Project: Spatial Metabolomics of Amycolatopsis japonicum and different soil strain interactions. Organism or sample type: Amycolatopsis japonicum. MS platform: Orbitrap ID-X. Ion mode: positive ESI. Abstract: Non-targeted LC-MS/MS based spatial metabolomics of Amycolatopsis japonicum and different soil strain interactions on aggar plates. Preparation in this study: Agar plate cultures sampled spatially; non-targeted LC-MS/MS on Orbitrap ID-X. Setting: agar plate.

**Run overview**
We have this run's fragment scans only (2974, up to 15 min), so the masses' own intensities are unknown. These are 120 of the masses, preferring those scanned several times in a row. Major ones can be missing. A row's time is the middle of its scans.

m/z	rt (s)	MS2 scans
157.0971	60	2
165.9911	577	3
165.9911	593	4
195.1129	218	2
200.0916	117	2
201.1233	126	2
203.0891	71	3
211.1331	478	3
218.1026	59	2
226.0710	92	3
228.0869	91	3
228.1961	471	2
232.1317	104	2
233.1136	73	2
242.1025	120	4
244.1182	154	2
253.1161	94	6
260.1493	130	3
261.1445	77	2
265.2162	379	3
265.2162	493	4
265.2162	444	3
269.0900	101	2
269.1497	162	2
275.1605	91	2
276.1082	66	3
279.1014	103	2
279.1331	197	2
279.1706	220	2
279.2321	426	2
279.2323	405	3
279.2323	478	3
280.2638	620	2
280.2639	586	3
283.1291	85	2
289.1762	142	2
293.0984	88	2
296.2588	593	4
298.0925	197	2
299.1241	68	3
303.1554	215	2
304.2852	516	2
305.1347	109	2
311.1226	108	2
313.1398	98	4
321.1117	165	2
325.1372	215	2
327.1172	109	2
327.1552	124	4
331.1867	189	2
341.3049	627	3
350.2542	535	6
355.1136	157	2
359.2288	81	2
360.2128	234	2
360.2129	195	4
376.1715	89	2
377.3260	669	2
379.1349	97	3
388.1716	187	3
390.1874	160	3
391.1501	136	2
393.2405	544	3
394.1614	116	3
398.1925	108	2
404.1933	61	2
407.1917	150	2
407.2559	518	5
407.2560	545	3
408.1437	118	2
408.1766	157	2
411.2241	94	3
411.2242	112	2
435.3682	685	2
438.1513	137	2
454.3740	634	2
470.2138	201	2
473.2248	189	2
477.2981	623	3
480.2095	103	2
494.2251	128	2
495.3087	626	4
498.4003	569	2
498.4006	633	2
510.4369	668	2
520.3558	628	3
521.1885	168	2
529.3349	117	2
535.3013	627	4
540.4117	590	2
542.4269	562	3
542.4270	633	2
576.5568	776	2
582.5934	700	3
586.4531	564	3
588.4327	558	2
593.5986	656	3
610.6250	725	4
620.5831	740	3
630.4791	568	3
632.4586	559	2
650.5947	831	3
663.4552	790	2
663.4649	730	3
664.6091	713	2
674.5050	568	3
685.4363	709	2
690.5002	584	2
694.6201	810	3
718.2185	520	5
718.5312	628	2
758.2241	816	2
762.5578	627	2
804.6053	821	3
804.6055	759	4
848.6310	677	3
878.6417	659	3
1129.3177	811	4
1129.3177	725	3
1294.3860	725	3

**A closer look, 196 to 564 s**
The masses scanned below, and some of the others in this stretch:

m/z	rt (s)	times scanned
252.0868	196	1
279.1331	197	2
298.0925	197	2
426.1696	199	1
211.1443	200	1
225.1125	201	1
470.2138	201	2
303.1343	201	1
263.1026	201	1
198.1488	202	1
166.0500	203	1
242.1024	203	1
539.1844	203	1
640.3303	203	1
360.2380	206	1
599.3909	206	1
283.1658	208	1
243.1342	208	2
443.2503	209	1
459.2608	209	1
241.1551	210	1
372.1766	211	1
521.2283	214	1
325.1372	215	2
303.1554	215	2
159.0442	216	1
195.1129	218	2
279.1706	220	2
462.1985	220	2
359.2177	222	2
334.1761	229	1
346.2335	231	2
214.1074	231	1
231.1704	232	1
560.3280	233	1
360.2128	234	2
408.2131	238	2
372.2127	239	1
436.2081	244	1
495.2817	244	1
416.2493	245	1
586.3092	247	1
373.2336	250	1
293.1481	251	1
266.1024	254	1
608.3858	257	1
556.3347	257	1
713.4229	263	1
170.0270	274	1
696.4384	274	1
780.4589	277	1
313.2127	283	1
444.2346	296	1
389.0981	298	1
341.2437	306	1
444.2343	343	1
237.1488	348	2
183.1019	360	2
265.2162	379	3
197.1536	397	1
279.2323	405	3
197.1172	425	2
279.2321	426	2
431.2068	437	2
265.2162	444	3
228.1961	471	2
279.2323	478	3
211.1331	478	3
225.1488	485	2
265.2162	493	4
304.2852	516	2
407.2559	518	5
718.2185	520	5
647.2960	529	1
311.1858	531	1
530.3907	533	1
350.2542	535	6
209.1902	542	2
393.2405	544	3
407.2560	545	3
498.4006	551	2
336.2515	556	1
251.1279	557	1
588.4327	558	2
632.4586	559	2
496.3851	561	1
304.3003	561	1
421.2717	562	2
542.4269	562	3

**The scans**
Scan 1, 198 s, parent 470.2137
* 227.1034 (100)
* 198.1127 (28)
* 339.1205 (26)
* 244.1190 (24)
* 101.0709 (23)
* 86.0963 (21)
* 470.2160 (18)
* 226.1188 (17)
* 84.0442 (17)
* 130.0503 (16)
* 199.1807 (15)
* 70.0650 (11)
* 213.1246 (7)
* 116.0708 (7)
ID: By mass alone: 130.0503 C5H8NO3+, 116.0708 C5H10NO2+, 101.0709 C4H9N2O+, 86.0963 C5H12N+, 84.0442 C4H6NO+, 70.0650 C4H8N+.

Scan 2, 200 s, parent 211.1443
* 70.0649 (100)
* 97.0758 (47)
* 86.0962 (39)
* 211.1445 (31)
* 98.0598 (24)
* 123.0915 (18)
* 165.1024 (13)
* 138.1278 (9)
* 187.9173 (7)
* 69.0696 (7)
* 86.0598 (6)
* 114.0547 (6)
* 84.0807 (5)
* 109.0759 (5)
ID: [M+H]+ of C11H18N2O2. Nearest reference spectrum Cyclo(proline-leucine), CC(C)CC1NC(=O)C2CCCN2C1=O; the fit is partial, so an isomer is as likely.
Annotated peaks:
70.0649 C4H8N+
86.0962 C5H12N+
98.0598 C5H8NO+
138.1278 C9H16N+ (loss of C2H3NO2)
211.1445 precursor

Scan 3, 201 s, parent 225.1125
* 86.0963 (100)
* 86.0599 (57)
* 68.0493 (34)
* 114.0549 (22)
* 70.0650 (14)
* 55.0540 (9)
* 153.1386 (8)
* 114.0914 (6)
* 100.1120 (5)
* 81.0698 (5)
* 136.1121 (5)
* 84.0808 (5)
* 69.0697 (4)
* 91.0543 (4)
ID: By mass alone: 114.0914 C6H12NO+, 86.0963 C5H12N+, 86.0599 C4H8NO+, 81.0698 C6H9+, 70.0650 C4H8N+, 68.0493 C4H6N+, 55.0540 C4H7+.

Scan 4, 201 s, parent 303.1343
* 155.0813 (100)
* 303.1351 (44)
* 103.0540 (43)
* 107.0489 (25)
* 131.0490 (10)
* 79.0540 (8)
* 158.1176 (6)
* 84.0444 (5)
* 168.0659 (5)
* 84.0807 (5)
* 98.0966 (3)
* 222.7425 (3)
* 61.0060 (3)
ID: Ion C16H19N2O4+, likely [M+H]+ of C16H18N2O4; structure open.
Annotated peaks:
79.0540 C6H7+
84.0444 C4H6NO+
84.0807 C5H10N+
103.0540 C8H7+
107.0489 C7H7O+
131.0490 C9H7O+
155.0813 C7H11N2O2+
168.0659 C8H10NO3+
303.1351 precursor

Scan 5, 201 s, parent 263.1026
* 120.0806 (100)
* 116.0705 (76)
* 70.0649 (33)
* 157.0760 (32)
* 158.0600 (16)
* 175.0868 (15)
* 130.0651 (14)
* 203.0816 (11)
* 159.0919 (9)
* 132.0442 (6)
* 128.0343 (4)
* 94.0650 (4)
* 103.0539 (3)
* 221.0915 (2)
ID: Ion C13H15N2O4+, likely [M+H]+ of C13H14N2O4; structure open.
Annotated peaks:
70.0649 C4H8N+
116.0705 C5H10NO2+
120.0806 C8H10N+
128.0343 C5H6NO3+
130.0651 C9H8N+
132.0442 C8H6NO+
157.0760 C10H9N2+
158.0600 C10H8NO+
159.0919 C10H11N2+
175.0868 C10H11N2O+ (loss of C3H4O3)
203.0816 C11H11N2O2+ (loss of C2H4O2)
Chance of each structure for C13H14N2O4 [M+H]+:
16% CC(=O)N1C(C(=O)O)CC2(O)c3ccccc3NC12
84% other

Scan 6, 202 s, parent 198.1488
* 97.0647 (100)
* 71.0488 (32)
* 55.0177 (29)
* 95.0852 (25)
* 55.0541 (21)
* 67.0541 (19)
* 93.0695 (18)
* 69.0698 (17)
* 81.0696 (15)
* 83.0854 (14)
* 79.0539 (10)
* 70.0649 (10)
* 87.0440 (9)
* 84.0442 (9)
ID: Ion formula C11H20NO2+; adduct and structure open.
Annotated peaks:
55.0177 C3H3O+
55.0541 C4H7+
67.0541 C5H7+
69.0698 C5H9+
70.0649 C4H8N+
71.0488 C4H7O+
79.0539 C6H7+
81.0696 C6H9+
83.0854 C6H11+
84.0442 C4H6NO+
87.0440 C4H7O2+
93.0695 C7H9+
95.0852 C7H11+
97.0647 C6H9O+

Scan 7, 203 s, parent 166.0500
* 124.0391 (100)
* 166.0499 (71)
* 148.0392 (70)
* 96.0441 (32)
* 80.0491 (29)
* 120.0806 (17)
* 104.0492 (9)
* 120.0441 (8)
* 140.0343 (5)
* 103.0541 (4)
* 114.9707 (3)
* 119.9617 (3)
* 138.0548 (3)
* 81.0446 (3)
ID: Ion C8H8NO3+, likely [M+H]+ of C8H7NO3; structure open.
Annotated peaks:
80.0491 C5H6N+ (loss of C3H2O3)
96.0441 C5H6NO+ (loss of C3H2O2)
104.0492 C7H6N+ (loss of CH2O3)
120.0441 C7H6NO+ (loss of CH2O2)
124.0391 C6H6NO2+ (loss of C2H2O)
140.0343 C6H6NO3+ (loss of C2H2)
148.0392 C8H6NO2+ (loss of H2O)
166.0499 precursor

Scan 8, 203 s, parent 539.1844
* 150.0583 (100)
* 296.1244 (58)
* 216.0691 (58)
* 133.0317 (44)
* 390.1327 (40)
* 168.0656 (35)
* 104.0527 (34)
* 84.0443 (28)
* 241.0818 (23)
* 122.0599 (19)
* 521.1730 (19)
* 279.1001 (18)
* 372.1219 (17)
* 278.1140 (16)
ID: Ion C20H35N4O9S2+, likely [M+H]+ of C20H34N4O9S2; structure open. Class: Carboxylic acids and derivatives.
Annotated peaks:
84.0443 C4H6NO+
104.0527 C4H10NS+
122.0599 C7H8NO+
133.0317 C5H9O2S+
150.0583 C5H12NO2S+
168.0656 C8H10NO3+
216.0691 C9H14NO3S+
278.1140 C13H16N3O4+
279.1001 C10H19N2O5S+
372.1219 C15H22N3O6S+
390.1327 C15H24N3O7S+
521.1730 C20H33N4O8S2+ (loss of H2O)
Chance of each structure for C20H34N4O9S2 [M+H]+:
20% CSCCC(NC(=O)CCC(N)C(=O)NC(CCC(=O)NC(CCSC)C(=O)O)C(=O)O)C(=O)O (in silico)
80% other

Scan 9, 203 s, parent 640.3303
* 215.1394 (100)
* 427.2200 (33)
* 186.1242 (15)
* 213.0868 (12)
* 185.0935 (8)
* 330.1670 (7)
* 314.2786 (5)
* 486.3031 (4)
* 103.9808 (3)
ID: Ion C28H46N7O10+, likely [M+H]+ of C28H45N7O10; structure open.
Annotated peaks:
186.1242 C8H16N3O2+
213.0868 C9H13N2O4+
215.1394 C10H19N2O3+
330.1670 C15H20N7O2+
Chance of each structure for C28H45N7O10 [M+H]+:
14% CC(C)C(NC(=O)C1CCCN1C(=O)C(CC(=O)O)NC(=O)C1CCCN1C(=O)C(NC(=O)C(N)CC(N)=O)C(C)C)C(=O)O (in silico)
86% other

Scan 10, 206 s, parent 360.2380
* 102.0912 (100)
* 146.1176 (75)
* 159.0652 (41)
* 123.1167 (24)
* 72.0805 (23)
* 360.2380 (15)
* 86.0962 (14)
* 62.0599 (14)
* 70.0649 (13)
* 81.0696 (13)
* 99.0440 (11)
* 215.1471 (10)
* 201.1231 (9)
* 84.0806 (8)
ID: Ion C18H34NO6+, likely [M+H]+ of C18H33NO6; structure open.
Annotated peaks:
62.0599 C2H8NO+
70.0649 C4H8N+
72.0805 C4H10N+
81.0696 C6H9+
84.0806 C5H10N+
86.0962 C5H12N+
99.0440 C5H7O2+
102.0912 C5H12NO+
123.1167 C9H15+
146.1176 C7H16NO2+
159.0652 C7H11O4+
360.2380 precursor
Chance of each structure for C18H33NO6 [M+H]+:
4% COC(=O)CCC(=O)OC1CC(C)(C)N(OCC(C)(C)O)C(C)(C)C1
3% CC(C)(O)CON1C(C)(C)CC(OC(=O)CCCC(=O)O)CC1(C)C
3% CC1(C)CC(O)CC(C)(C)N1CCOCCOC(=O)CCCC(=O)O (in silico)
90% other

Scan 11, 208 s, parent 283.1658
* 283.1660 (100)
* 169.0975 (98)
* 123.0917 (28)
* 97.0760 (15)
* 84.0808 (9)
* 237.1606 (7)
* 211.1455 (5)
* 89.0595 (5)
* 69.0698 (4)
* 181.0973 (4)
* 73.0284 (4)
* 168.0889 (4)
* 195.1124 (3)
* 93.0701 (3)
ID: Ion formula C14H23N2O4+; adduct and structure open.
Annotated peaks:
69.0698 C5H9+
84.0808 C5H10N+
97.0760 C5H9N2+
123.0917 C7H11N2+
169.0975 C8H13N2O2+
181.0973 C9H13N2O2+
283.1660 precursor

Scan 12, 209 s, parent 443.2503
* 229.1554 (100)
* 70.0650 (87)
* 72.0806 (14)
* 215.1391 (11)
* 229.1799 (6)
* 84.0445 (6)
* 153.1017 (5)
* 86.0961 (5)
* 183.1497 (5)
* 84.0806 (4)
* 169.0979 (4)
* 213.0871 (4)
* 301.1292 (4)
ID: Ion C20H35N4O7+, likely [M+H]+ of C20H34N4O7; structure open.
Annotated peaks:
70.0650 C4H8N+
72.0806 C4H10N+
84.0445 C4H6NO+
84.0806 C5H10N+
86.0961 C5H12N+
153.1017 C8H13N2O+
169.0979 C8H13N2O2+
183.1497 C10H19N2O+
215.1391 C10H19N2O3+
229.1799 C13H25O3+
Chance of each structure for C20H34N4O7 [M+H]+:
7% CC(C)CC(NC(=O)C1CCCN1C(=O)C(NC(=O)C(N)CC(=O)O)C(C)C)C(=O)O (in silico)
4% CCC(C)C(NC(=O)C1CCCN1C(=O)C(NC(=O)C(N)CC(=O)O)C(C)C)C(=O)O (in silico)
89% other

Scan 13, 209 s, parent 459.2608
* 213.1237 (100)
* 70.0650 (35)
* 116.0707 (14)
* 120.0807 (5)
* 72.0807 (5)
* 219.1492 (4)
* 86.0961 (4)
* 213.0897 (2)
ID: Ion formula C24H35N4O5+; adduct and structure open.
Annotated peaks:
70.0650 C4H8N+
72.0807 C4H10N+
116.0707 C5H10NO2+
120.0807 C8H10N+
213.1237 C10H17N2O3+
219.1492 C13H19N2O+

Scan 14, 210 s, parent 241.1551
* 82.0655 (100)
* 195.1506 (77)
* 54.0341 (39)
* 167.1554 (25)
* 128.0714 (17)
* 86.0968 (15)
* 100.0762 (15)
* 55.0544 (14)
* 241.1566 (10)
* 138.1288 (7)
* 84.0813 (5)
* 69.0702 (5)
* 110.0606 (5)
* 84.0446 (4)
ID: Ion C12H21N2O3+, likely [M+H]+ of C12H20N2O3; structure open. Class: Carboxylic acids and derivatives.
Annotated peaks:
54.0341 C3H4N+
55.0544 C4H7+
69.0702 C5H9+
82.0655 C5H8N+
84.0446 C4H6NO+
84.0813 C5H10N+
86.0968 C5H12N+
100.0762 C5H10NO+
110.0606 C6H8NO+
128.0714 C6H10NO2+
241.1566 precursor
Chance of each structure for C12H20N2O3 [M+H]+:
15% CCC(C)C(NC(=O)C1=NCCCC1)C(=O)O (in silico)
3% CC(C)CC(NC(=O)C1=NCCCC1)C(=O)O (in silico)
3% CCC(C)C(NC(=O)C(C)=C1CNC1)C(=O)O
79% other

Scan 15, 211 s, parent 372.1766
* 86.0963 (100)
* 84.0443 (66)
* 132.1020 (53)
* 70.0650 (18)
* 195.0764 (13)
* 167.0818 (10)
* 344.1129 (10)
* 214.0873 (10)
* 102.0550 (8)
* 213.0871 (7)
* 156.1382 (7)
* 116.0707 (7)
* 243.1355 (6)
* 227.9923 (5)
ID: Ion formula C16H26N3O7+; adduct and structure open.
Annotated peaks:
70.0650 C4H8N+
84.0443 C4H6NO+
86.0963 C5H12N+
102.0550 C4H8NO2+
116.0707 C5H10NO2+
132.1020 C6H14NO2+
156.1382 C9H18NO+
167.0818 C8H11N2O2+
195.0764 C9H11N2O3+
213.0871 C9H13N2O4+
Chance of each structure for C16H27N3O8 [M+H-H2O]+:
10% Glu-Glu-Leu, CC(C)CC(NC(=O)C(CCC(=O)O)NC(=O)C(N)CCC(=O)O)C(=O)O
4% Glu-Glu-Ile, CCC(C)C(NC(=O)C(CCC(=O)O)NC(=O)C(N)CCC(=O)O)C(=O)O
86% other

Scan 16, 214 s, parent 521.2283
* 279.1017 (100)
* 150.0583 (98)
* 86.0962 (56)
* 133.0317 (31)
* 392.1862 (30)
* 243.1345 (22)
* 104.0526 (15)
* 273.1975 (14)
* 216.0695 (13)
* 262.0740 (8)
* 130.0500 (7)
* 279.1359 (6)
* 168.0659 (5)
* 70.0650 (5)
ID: Ion C21H37N4O9S+, likely [M+H]+ of C21H36N4O9S; structure open. Class: Carboxylic acids and derivatives.
Annotated peaks:
70.0650 C4H8N+
86.0962 C5H12N+
104.0526 C4H10NS+
130.0500 C5H8NO3+
133.0317 C5H9O2S+
150.0583 C5H12NO2S+
168.0659 C8H10NO3+
243.1345 C11H19N2O4+
262.0740 C10H16NO5S+

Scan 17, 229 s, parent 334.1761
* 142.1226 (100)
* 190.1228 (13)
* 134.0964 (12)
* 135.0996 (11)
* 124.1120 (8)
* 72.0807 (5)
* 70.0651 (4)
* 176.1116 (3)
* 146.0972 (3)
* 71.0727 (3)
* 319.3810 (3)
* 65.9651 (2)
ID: Tentative composition C17H24N3O4+.
Annotated peaks:
70.0651 C4H8N+
72.0807 C4H10N+
124.1120 C8H14N+
134.0964 C9H12N+
142.1226 C8H16NO+
190.1228 C12H16NO+

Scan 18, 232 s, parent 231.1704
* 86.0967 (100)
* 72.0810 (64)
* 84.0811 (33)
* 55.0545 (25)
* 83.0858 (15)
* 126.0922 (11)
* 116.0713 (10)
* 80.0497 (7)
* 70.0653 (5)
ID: [M+H]+ of C11H22N2O3; a weak lead is ValylIsoleucine, CCC(C)C(NC(=O)C(N)C(C)C)C(=O)O or something close to it.
Annotated peaks:
55.0545 C4H7+
70.0653 C4H8N+
72.0810 C4H10N+
80.0497 C5H6N+
83.0858 C6H11+
84.0811 C5H10N+
86.0967 C5H12N+
116.0713 C5H10NO2+
126.0922 C7H12NO+

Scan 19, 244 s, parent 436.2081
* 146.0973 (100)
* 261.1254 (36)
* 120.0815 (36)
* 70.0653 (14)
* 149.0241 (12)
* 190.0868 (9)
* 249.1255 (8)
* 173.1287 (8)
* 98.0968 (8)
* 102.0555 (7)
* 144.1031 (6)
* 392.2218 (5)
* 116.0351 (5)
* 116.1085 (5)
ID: By mass alone: 173.1287 C8H17N2O2+, 98.0968 C6H12N+, 70.0653 C4H8N+.

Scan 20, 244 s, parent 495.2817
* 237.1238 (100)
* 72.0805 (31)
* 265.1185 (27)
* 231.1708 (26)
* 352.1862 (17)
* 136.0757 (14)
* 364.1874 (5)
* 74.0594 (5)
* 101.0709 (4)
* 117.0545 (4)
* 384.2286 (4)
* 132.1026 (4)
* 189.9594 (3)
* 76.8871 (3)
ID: Ion C24H39N4O7+, likely [M+H]+ of C24H38N4O7; structure open.
Annotated peaks:
72.0805 C4H10N+
74.0594 C3H8NO+
101.0709 C4H9N2O+
136.0757 C8H10NO+
231.1708 C11H23N2O3+
237.1238 C12H17N2O3+
265.1185 C13H17N2O4+
352.1862 C17H26N3O5+

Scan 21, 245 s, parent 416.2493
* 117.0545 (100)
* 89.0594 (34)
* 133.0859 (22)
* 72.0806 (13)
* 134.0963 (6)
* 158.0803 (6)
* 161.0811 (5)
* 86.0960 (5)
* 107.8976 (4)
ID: [M+NH4]+ of C17H34O10; best candidate, uncertain: COC(=O)COCCOCCOCCOCCOCCOCCOCCO. Class: Carboxylic acids and derivatives.
Annotated peaks:
89.0594 C4H9O2+
117.0545 C5H9O3+
133.0859 C6H13O3+
158.0803 C7H12NO3+
161.0811 C7H13O4+
Chance of each structure for C17H34O10 [M+NH4]+:
68% COC(=O)COCCOCCOCCOCCOCCOCCOCCO
4% O=C(O)CCOCCOCCOCCOCCOCCOCCOCCO
28% other

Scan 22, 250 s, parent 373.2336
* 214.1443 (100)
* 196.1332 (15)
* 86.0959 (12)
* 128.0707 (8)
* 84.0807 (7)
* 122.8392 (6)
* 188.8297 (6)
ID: Tentative composition C18H33N2O6+.
Annotated peaks:
84.0807 C5H10N+
86.0959 C5H12N+
128.0707 C6H10NO2+
196.1332 C11H18NO2+
214.1443 C11H20NO3+

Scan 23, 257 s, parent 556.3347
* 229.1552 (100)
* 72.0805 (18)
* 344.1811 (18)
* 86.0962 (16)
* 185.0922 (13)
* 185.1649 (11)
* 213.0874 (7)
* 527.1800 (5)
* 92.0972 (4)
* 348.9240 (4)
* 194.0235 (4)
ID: Tentative composition C26H46N5O8+.
Annotated peaks:
72.0805 C4H10N+
86.0962 C5H12N+
185.0922 C8H13N2O3+
185.1649 C10H21N2O+
213.0874 C9H13N2O4+
229.1552 C11H21N2O3+
344.1811 C15H26N3O6+

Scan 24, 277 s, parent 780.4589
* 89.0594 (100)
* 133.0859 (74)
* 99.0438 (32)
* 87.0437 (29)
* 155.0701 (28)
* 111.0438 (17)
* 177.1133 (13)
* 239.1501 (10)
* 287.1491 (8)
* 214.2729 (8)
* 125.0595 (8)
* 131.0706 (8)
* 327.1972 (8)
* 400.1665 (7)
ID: By mass alone: 155.0701 C8H11O3+, 133.0859 C6H13O3+, 131.0706 C6H11O3+, 125.0595 C7H9O2+, 111.0438 C6H7O2+, 99.0438 C5H7O2+, 89.0594 C4H9O2+, 87.0437 C4H7O2+.

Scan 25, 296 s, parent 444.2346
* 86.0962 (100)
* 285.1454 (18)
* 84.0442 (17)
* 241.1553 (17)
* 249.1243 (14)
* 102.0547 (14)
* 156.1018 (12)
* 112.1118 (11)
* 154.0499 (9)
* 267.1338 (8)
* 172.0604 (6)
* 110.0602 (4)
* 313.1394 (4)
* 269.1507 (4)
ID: Tentative composition C20H34N3O8+.
Annotated peaks:
84.0442 C4H6NO+
86.0962 C5H12N+
102.0547 C4H8NO2+
110.0602 C6H8NO+
112.1118 C7H14N+
154.0499 C7H8NO3+
156.1018 C8H14NO2+
172.0604 C7H10NO4+
241.1553 C12H21N2O3+
267.1338 C13H19N2O4+
285.1454 C13H21N2O5+
313.1394 C14H21N2O6+

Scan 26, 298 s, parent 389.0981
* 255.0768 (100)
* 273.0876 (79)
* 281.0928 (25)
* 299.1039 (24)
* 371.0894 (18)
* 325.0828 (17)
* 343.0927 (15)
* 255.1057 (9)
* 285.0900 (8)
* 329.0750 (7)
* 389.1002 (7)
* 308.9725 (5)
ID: Tentative composition C18H17N2O8+.
Annotated peaks:
255.0768 C14H11N2O3+
273.0876 C14H13N2O4+
281.0928 C16H13N2O3+
325.0828 C17H13N2O5+ (loss of CH2O2 + H2O)
343.0927 C17H15N2O6+ (loss of CH2O2)
389.1002 precursor
Chance of each structure for C18H16N2O8 [M+H]+:
20% Betanidin, O=C(O)C1=NC(C(=O)O)CC(C=CN2c3cc(O)c(O)cc3CC2C(=O)O)=C1
80% other

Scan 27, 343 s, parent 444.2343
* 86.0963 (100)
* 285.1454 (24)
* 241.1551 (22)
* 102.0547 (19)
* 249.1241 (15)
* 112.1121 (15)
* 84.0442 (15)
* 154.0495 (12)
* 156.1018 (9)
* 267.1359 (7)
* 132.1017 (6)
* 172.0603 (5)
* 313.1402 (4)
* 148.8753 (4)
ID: Tentative composition C20H34N3O8+.
Annotated peaks:
84.0442 C4H6NO+
86.0963 C5H12N+
102.0547 C4H8NO2+
112.1121 C7H14N+
132.1017 C6H14NO2+
154.0495 C7H8NO3+
156.1018 C8H14NO2+
172.0603 C7H10NO4+
241.1551 C12H21N2O3+
313.1402 C14H21N2O6+

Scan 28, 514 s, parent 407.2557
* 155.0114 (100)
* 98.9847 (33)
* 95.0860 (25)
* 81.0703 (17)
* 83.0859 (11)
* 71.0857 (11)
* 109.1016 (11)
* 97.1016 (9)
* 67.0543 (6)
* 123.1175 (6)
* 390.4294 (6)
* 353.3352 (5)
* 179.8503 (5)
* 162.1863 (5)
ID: Ion formula C20H40O6P+; adduct and structure open.
Annotated peaks:
67.0543 C5H7+
71.0857 C5H11+
81.0703 C6H9+
83.0859 C6H11+
95.0860 C7H11+
97.1016 C7H13+
98.9847 H4O4P+
109.1016 C8H13+
123.1175 C9H15+

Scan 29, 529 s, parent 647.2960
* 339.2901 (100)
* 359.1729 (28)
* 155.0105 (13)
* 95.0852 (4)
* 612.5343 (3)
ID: Tentative composition C27H53O13P2+.
Annotated peaks:
155.0105 C3H8O5P+
339.2901 C21H39O3+
359.1729 C14H33O6P2+
Chance of each structure for C27H52O13P2 [M+H]+:
26% CCCCCCCCCCCC=CCCCCC(=O)OC(COC(=O)CC)COP(=O)(O)OCC(O)COP(=O)(O)O
6% CCCCCCCCC=CCCCCCCCC(=O)OC(COC(=O)CC)COP(=O)(O)OCC(O)COP(=O)(O)O
4% CCCCCCC=CCCCCCCCCCC(=O)OC(COC(=O)CC)COP(=O)(O)OCC(O)COP(=O)(O)O
64% other

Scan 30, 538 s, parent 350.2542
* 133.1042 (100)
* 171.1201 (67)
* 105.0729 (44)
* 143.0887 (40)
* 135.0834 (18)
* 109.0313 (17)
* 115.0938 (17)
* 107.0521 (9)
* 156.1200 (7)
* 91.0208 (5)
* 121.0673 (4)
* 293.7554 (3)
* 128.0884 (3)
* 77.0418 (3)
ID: Candidate ion formulas, none certain: C18H40NOS2+, score 0.10.

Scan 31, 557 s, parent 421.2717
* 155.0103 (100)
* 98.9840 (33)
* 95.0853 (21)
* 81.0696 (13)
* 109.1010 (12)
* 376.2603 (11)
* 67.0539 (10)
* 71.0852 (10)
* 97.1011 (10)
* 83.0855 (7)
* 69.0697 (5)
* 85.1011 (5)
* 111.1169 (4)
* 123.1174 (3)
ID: Tentative composition C21H42O6P+.
Annotated peaks:
67.0539 C5H7+
69.0697 C5H9+
71.0852 C5H11+
81.0696 C6H9+
83.0855 C6H11+
85.1011 C6H13+
95.0853 C7H11+
97.1011 C7H13+
98.9840 H4O4P+
109.1010 C8H13+
111.1169 C8H15+
155.0103 C3H8O5P+
Chance of each structure for C21H41O6P [M+H]+:
32% CPA(18:0/0:0), CCCCCCCCCCCCCCCCCC(=O)OCC1COP(=O)(O)O1
68% other

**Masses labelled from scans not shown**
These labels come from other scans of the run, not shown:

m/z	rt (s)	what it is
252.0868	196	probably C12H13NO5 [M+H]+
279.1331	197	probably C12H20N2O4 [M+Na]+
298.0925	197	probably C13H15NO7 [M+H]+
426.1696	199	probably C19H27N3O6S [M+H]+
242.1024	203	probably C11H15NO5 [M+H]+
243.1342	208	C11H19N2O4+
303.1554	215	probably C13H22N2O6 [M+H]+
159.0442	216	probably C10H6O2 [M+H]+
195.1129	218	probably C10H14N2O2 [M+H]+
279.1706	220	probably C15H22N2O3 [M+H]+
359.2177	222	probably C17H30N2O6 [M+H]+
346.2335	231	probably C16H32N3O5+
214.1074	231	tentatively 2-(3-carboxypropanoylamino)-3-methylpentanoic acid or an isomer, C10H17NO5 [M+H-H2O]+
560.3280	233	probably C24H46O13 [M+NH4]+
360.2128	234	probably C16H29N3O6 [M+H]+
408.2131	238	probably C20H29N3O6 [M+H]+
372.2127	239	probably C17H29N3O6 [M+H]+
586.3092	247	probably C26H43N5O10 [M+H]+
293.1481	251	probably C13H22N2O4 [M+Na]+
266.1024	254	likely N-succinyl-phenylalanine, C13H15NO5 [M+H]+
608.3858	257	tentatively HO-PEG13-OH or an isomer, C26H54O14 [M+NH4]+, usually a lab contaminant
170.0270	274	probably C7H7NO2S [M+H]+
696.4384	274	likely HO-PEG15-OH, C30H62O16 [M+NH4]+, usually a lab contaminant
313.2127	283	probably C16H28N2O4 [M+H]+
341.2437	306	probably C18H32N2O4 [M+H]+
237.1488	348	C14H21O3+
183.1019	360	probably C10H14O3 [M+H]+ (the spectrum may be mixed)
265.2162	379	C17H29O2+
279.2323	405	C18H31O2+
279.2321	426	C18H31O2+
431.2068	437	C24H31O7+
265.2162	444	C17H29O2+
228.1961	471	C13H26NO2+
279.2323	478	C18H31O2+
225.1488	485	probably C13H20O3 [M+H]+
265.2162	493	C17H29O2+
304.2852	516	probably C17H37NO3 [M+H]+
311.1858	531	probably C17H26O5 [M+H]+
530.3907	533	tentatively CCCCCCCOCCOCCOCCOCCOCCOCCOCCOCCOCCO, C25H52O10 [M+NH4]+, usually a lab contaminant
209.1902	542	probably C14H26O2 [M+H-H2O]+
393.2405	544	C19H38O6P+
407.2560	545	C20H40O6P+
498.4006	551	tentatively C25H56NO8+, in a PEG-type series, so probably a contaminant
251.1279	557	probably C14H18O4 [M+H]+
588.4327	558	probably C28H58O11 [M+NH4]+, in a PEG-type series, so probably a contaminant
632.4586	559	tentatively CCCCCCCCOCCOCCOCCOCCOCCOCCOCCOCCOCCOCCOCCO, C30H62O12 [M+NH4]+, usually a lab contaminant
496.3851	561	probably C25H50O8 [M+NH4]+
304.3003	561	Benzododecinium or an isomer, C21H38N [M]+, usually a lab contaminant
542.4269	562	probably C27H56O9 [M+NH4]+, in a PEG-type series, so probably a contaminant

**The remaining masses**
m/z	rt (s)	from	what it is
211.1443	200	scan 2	tentatively Cyclo(proline-leucine) or an isomer, C11H18N2O2 [M+H]+
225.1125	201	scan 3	no label
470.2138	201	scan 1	no label
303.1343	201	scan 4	probably C16H18N2O4 [M+H]+
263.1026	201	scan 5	probably C13H14N2O4 [M+H]+
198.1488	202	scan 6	C11H20NO2+
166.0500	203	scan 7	probably C8H7NO3 [M+H]+
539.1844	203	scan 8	probably C20H34N4O9S2 [M+H]+
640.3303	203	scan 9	probably C28H45N7O10 [M+H]+
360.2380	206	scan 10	probably C18H33NO6 [M+H]+
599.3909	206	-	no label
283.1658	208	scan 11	C14H23N2O4+
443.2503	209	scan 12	probably C20H34N4O7 [M+H]+
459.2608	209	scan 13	C24H35N4O5+
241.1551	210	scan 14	probably C12H20N2O3 [M+H]+
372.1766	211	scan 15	C16H26N3O7+
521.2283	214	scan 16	probably C21H36N4O9S [M+H]+
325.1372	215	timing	probably [M+Na]+ of the molecule that gives 303.1554 (C13H22N2O6)
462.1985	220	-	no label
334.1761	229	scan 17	tentatively C17H24N3O4+
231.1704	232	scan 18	tentatively ValylIsoleucine or an isomer, C11H22N2O3 [M+H]+
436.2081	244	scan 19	no label
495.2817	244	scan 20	probably C24H38N4O7 [M+H]+
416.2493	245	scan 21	tentatively COC(=O)COCCOCCOCCOCCOCCOCCOCCO, C17H34O10 [M+NH4]+, usually a lab contaminant
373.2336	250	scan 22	tentatively C18H33N2O6+
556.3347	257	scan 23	tentatively C26H46N5O8+
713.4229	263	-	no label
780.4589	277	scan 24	no label
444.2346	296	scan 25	tentatively C20H34N3O8+
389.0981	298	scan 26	tentatively C18H17N2O8+
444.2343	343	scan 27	tentatively C20H34N3O8+
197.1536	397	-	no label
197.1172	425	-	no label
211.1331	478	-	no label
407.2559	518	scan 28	C20H40O6P+
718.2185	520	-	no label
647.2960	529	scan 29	tentatively C27H53O13P2+
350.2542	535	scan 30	no label
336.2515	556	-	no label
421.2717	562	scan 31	tentatively C21H42O6P+

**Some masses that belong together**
- At 215 s, 2 masses probably come from one molecule, C13H22N2O6: 303.1554 [M+H]+ and 325.1372 [M+Na]+.